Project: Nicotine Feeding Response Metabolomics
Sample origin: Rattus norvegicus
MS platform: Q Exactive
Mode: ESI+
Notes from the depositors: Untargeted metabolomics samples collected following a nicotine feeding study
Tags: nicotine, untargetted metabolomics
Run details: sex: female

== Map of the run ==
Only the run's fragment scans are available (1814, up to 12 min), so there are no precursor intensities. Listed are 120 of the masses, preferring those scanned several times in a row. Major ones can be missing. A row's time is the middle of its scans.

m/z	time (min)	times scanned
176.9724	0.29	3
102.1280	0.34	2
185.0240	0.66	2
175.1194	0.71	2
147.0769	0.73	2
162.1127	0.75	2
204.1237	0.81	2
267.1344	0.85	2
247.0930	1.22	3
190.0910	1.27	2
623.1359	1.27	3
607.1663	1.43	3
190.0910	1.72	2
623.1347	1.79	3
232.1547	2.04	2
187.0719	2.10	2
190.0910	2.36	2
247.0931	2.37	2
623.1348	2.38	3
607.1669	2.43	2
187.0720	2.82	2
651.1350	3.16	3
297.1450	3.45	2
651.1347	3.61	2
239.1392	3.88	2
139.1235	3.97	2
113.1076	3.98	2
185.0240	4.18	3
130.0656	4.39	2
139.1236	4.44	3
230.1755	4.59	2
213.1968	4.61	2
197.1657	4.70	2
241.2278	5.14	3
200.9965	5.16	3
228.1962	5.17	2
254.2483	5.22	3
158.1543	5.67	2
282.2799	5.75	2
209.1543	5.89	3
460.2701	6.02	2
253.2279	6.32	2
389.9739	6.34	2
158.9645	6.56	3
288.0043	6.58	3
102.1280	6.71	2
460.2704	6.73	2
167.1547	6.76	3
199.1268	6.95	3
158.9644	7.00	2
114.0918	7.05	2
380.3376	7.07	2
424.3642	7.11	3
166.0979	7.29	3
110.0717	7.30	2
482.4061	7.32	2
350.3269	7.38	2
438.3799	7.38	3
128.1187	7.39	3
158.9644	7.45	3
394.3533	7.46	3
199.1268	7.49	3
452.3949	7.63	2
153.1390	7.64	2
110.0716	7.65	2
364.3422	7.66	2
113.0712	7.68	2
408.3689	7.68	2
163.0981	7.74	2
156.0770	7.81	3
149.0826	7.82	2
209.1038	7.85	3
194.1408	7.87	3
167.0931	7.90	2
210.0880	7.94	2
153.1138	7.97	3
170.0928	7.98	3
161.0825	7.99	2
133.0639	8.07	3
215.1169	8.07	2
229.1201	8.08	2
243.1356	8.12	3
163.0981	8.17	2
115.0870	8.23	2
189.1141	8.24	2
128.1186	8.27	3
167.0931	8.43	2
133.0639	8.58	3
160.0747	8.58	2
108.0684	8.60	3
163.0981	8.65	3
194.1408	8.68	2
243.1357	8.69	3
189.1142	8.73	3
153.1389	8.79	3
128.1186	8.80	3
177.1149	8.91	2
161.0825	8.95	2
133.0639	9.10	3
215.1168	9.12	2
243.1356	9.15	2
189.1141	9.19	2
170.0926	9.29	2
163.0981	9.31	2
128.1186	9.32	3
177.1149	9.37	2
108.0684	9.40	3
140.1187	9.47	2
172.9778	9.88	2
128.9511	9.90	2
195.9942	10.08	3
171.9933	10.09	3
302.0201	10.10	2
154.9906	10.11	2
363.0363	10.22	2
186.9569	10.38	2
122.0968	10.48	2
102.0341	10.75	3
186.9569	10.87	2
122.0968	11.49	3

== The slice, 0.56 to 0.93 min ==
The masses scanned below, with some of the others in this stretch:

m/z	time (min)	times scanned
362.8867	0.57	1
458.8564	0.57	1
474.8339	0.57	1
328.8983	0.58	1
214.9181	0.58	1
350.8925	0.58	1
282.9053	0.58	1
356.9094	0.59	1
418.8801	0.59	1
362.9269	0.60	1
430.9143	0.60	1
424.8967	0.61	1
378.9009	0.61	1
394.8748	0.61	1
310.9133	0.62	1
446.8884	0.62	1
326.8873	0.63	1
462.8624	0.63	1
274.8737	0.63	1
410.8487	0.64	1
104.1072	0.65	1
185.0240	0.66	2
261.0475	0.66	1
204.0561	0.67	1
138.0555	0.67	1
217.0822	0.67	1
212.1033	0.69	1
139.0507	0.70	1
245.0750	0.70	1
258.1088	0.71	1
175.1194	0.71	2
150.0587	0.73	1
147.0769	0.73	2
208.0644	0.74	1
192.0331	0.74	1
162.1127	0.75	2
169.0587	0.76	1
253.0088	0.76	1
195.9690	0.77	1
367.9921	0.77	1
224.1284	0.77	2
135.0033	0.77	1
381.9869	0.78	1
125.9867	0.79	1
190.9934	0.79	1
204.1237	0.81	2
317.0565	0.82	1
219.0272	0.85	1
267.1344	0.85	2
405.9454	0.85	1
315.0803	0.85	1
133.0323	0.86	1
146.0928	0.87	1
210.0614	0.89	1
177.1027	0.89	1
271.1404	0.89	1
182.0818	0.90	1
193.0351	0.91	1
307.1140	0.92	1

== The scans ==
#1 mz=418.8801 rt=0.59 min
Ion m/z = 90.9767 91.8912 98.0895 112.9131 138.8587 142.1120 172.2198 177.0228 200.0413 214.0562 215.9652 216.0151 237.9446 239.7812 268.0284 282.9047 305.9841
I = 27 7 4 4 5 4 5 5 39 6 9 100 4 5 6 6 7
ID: Likely inorganic or metal-containing ion.

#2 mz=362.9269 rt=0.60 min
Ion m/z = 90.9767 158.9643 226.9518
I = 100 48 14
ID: Likely salt cluster ion.

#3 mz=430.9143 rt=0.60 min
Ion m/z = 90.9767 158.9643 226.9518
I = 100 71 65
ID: Likely salt cluster ion.

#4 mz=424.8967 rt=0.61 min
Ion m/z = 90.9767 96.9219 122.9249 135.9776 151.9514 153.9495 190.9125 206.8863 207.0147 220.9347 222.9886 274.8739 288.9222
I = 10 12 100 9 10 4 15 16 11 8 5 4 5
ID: Likely inorganic or metal-containing ion.

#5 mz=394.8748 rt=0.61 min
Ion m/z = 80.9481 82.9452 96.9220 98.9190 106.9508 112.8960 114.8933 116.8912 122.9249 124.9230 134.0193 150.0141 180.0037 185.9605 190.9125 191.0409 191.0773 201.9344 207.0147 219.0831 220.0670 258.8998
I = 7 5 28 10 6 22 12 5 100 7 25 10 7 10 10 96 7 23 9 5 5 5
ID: Likely inorganic or metal-containing ion. This scan alone may not settle the call.

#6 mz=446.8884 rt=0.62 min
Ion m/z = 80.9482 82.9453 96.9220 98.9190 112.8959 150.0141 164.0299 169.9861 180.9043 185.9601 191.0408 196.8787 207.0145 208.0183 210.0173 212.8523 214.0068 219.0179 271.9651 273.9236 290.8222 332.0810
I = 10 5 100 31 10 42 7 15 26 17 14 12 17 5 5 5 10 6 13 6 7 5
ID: Likely inorganic or metal-containing ion.

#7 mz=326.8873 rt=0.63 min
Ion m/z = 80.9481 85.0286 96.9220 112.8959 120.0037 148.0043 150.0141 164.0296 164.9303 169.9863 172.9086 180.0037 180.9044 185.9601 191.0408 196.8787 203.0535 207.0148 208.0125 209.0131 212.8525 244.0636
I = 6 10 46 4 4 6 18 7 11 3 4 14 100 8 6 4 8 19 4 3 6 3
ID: Likely inorganic or metal-containing ion.

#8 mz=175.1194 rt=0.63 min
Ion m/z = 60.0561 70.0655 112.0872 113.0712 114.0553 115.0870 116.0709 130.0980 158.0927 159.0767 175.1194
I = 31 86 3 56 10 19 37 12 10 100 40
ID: Likely Arginine, NC(N)=NCCCC(N)C(=O)O (C6H14N4O2, [M+H]+). Class: Carboxylic acids and derivatives.
Peaks:
- m/z 175.1194 C6H15N4O2+ (precursor)
- m/z 158.0927 C6H12N3O2+ loss of NH3
- m/z 130.0980 C5H12N3O+ loss of CH3NO
- m/z 116.0709 C5H10NO2+ loss of CH5N3
- m/z 115.0870 C5H11N2O+ loss of CH4N2O
- m/z 114.0553 C5H8NO2+ loss of CH7N3
- m/z 113.0712 C5H9N2O+ loss of CH6N2O
- m/z 70.0655 C4H8N+
Structure candidates for C6H14N4O2 [M+H]+, most likely first:
- Arginine, NC(N)=NCCCC(N)C(=O)O: 88%
- other: 12%

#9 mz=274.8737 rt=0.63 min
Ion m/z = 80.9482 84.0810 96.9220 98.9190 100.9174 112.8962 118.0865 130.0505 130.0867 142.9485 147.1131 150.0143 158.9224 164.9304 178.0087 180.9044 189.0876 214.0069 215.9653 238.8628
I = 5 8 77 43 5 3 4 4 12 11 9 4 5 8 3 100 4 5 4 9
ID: No confident formula. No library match.

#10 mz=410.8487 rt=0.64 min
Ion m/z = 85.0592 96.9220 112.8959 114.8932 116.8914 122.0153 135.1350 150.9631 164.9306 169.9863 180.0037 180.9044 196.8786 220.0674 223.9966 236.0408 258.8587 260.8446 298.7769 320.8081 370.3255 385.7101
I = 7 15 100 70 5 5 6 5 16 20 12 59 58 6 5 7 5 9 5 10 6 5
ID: Likely inorganic or metal-containing ion.

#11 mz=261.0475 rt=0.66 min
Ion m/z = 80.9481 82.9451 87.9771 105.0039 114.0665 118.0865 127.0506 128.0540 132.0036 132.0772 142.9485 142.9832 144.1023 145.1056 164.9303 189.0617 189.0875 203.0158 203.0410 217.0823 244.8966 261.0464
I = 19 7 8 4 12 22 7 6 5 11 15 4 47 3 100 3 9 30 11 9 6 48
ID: Low-mass fragments fit 127.0506 C5H7N2O2+. No confident formula. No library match.

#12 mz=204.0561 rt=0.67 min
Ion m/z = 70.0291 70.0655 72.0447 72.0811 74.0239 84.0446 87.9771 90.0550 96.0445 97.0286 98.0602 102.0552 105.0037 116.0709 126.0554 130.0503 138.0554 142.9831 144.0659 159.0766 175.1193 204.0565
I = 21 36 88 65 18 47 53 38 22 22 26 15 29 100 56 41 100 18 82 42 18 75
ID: Low-mass fragments fit 159.0766 C6H11N2O3+, 144.0659 C6H10NO3+, 130.0503 C5H8NO3+, 126.0554 C6H8NO2+. No confident formula. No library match.

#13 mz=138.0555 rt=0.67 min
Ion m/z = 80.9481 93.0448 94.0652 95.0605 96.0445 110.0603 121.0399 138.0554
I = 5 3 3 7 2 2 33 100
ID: Ion formula probably C7H8NO2+.

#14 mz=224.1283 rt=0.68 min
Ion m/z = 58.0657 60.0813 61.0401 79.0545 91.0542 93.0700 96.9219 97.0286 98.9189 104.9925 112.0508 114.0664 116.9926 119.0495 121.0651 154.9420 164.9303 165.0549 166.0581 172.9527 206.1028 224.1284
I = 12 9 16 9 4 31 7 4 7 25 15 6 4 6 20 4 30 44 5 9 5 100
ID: Ion formula probably C12H18NO3+.
Peaks:
- m/z 224.1284 C12H18NO3+ (precursor)
- m/z 165.0549 C9H9O3+ loss of C3H9N
- m/z 121.0651 C8H9O+
- m/z 119.0495 C8H7O+
- m/z 97.0286 C5H5O2+
- m/z 93.0700 C7H9+
- m/z 91.0542 C7H7+
- m/z 79.0545 C6H7+
- m/z 60.0813 C3H10N+
- m/z 58.0657 C3H8N+

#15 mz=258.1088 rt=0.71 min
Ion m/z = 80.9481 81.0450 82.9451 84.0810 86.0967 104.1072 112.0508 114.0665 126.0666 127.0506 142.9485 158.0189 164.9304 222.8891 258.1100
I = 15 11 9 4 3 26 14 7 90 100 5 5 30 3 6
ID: Ion formula probably C10H16N3O5+.
Peaks:
- m/z 258.1100 C10H16N3O5+ (precursor)
- m/z 127.0506 C5H7N2O2+
- m/z 126.0666 C5H8N3O+
- m/z 114.0665 C4H8N3O+
- m/z 112.0508 C4H6N3O+
- m/z 81.0450 C4H5N2+

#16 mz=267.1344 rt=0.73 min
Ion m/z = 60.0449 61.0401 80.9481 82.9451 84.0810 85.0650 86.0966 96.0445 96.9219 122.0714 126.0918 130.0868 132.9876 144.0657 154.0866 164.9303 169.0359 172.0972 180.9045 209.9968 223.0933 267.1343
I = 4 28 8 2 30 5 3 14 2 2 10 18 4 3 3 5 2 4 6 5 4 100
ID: The ion is C13H19N2O4+. Class: Carboxylic acids and derivatives. This scan alone may not settle the call.
Peaks:
- m/z 267.1343 C13H19N2O4+ (precursor)
- m/z 172.0972 C8H14NO3+ loss of C5H5NO
- m/z 154.0866 C8H12NO2+
- m/z 144.0657 C6H10NO3+
- m/z 130.0868 C6H12NO2+
- m/z 126.0918 C7H12NO+
- m/z 96.0445 C5H6NO+
- m/z 86.0966 C5H12N+
- m/z 85.0650 C5H9O+
- m/z 84.0810 C5H10N+
- m/z 60.0449 C2H6NO+
Structure candidates for C13H18N2O4 [M+H]+, most likely first:
- CC(=O)NC(CCCCn1ccc(=O)cc1)C(=O)O (in silico): 10%
- CC(=O)NC(CCCC[n+]1cccc(O)c1)C(=O)[O-] (in silico): 3%
- other: 87%

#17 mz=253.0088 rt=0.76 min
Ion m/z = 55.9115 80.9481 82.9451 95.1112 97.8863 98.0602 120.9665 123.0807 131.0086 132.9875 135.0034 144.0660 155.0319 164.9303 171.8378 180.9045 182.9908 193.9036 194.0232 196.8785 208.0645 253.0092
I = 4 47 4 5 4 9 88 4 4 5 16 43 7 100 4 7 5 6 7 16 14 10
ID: Likely inorganic or metal-containing ion.

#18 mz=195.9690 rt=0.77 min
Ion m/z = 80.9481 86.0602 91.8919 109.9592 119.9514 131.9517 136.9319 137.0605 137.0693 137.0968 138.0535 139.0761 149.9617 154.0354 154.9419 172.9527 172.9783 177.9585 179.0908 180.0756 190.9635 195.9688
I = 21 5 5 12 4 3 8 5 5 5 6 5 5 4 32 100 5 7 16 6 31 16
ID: Likely inorganic or metal-containing ion.

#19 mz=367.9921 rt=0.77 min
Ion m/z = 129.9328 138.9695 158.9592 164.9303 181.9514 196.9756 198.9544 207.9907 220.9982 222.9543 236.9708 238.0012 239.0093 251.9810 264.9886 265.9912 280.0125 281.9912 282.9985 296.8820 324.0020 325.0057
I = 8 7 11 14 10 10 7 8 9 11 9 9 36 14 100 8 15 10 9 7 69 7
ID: Likely metal adduct ion.

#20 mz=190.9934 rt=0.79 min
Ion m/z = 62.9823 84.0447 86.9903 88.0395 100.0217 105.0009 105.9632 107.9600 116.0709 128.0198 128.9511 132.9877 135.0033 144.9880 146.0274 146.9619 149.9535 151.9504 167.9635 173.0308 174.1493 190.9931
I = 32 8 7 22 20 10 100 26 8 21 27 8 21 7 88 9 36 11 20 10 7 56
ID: No confident formula. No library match.

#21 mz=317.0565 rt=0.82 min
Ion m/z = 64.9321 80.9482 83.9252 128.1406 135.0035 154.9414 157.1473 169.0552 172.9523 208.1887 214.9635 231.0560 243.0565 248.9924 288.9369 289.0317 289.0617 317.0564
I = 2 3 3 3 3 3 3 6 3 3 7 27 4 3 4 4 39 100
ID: Precursor loses CO to 289.0617, C2H2O3 to 243.0565, C3H2O3 to 231.0560. Tentative formulas, best first: C10H13N4O6S+ 0.09. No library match.

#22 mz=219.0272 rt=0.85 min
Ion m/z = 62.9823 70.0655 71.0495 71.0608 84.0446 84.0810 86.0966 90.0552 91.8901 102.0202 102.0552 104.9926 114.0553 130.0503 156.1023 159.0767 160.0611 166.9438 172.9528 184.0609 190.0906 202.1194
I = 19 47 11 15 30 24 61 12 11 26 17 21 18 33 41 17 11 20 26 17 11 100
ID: Likely inorganic or metal-containing ion. This scan alone may not settle the call.

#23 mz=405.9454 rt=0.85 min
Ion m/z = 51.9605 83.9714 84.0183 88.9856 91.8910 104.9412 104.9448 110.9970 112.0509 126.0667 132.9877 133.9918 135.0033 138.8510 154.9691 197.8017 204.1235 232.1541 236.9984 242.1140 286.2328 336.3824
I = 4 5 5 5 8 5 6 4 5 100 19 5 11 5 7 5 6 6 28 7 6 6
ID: Low-mass fragments fit 126.0667 C5H8N3O+, 112.0509 C4H6N3O+. No confident formula. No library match.

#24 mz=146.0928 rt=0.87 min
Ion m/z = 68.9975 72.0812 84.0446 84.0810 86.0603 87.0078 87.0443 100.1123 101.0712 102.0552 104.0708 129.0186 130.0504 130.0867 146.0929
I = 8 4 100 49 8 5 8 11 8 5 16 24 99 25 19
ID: Likely formula C5H11N3O2 ([M+H]+, ion C5H12N3O2+).

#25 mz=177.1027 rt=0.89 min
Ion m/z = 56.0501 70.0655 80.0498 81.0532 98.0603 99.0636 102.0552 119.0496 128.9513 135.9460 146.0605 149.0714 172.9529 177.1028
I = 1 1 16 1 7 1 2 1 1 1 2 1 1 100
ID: Precursor loses CH5N to 146.0605. Tentative formulas, best first: C10H13N2O+ 0.88. The first would be C10H12N2O as [M+H]+. Under C10H13N2O+: fragments: 146.0605 C9H8NO+, 119.0496 C8H7O+, 98.0603 C5H8NO+, 80.0498 C5H6N+. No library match.

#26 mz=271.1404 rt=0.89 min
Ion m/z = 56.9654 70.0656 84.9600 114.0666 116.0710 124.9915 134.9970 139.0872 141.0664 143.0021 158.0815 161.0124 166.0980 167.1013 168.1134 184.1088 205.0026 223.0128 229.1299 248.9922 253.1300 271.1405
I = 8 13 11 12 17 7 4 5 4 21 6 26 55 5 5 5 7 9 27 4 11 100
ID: [M+H]+ of C11H18N4O4; best candidate, uncertain: CC(=O)NC(CCCNc1nc(O)c(C)[nH]1)C(=O)O. Class: Carboxylic acids and derivatives.
Peaks:
- m/z 271.1405 C11H19N4O4+ (precursor)
- m/z 253.1300 C11H17N4O3+ loss of H2O
- m/z 229.1299 C9H17N4O3+ loss of C2H2O
- m/z 184.1088 C8H14N3O2+ loss of C3H5NO2
- m/z 168.1134 C8H14N3O+
- m/z 166.0980 C8H12N3O+
- m/z 158.0815 C7H12NO3+
- m/z 141.0664 C6H9N2O2+
- m/z 139.0872 C7H11N2O+
- m/z 116.0710 C5H10NO2+
- m/z 114.0666 C4H8N3O+
- m/z 70.0656 C4H8N+
Structure candidates for C11H18N4O4 [M+H]+, most likely first:
- CC(=O)NC(CCCNc1nc(O)c(C)[nH]1)C(=O)O: 64%
- other: 36%

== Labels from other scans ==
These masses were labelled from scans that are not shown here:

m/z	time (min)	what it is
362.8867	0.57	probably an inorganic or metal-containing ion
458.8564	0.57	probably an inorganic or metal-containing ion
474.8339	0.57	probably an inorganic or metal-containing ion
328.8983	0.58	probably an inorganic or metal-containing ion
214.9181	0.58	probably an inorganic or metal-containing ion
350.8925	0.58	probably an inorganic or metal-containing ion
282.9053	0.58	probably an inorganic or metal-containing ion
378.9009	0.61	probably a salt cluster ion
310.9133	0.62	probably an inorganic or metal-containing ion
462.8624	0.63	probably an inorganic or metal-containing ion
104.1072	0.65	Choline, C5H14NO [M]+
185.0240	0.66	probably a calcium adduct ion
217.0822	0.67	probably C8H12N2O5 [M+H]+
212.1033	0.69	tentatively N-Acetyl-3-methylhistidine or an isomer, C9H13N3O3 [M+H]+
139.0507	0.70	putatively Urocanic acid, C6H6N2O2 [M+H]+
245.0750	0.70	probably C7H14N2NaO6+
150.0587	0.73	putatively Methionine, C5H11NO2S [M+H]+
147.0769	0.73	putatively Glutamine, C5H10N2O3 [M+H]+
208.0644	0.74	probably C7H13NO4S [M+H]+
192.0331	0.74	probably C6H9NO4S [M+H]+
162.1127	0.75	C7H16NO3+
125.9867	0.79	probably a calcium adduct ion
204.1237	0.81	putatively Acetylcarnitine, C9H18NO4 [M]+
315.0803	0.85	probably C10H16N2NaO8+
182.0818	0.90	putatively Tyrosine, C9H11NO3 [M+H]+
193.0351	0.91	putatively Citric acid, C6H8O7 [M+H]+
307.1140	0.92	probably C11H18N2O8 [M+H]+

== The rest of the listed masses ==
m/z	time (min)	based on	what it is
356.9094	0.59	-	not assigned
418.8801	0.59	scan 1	probably an inorganic or metal-containing ion
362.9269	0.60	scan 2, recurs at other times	probably a salt cluster ion (perhaps background, or a peak's tail)
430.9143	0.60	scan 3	probably a salt cluster ion
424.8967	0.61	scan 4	probably an inorganic or metal-containing ion
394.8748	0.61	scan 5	probably an inorganic or metal-containing ion
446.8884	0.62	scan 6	probably an inorganic or metal-containing ion
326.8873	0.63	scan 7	probably an inorganic or metal-containing ion
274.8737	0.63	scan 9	not assigned
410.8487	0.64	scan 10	probably an inorganic or metal-containing ion
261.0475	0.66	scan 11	not assigned
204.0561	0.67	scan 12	not assigned
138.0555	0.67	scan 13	tentatively C7H8NO2+
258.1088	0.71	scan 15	tentatively C10H16N3O5+
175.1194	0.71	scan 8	likely Arginine, C6H14N4O2 [M+H]+
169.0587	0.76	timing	probably [M+Na]+ of the molecule that gives 147.0769 (putatively Glutamine)
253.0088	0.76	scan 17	probably an inorganic or metal-containing ion
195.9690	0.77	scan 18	probably an inorganic or metal-containing ion
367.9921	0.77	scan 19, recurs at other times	probably a metal adduct ion (perhaps background, or a peak's tail)
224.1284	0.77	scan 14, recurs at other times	tentatively C12H18NO3+ (perhaps background, or a peak's tail)
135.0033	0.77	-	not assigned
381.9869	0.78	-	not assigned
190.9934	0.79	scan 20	not assigned
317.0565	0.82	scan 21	not assigned
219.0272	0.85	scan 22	probably an inorganic or metal-containing ion
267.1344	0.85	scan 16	probably C13H19N2O4+
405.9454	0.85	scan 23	not assigned
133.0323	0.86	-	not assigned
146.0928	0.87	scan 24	probably C5H11N3O2 [M+H]+
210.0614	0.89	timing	probably [M+NH4]+ of the molecule that gives 193.0351 (putatively Citric acid)
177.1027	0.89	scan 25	not assigned
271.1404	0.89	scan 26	tentatively CC(=O)NC(CCCNc1nc(O)c(C)[nH]1)C(=O)O, C11H18N4O4 [M+H]+

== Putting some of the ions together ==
- At 0.73 min, 2 masses probably come from one molecule, putatively Glutamine (C5H10N2O3): 147.0769 [M+H]+ and 169.0587 [M+Na]+.
- At 0.91 min, 2 masses probably come from one molecule, putatively Citric acid (C6H8O7): 193.0351 [M+H]+ and 210.0614 [M+NH4]+.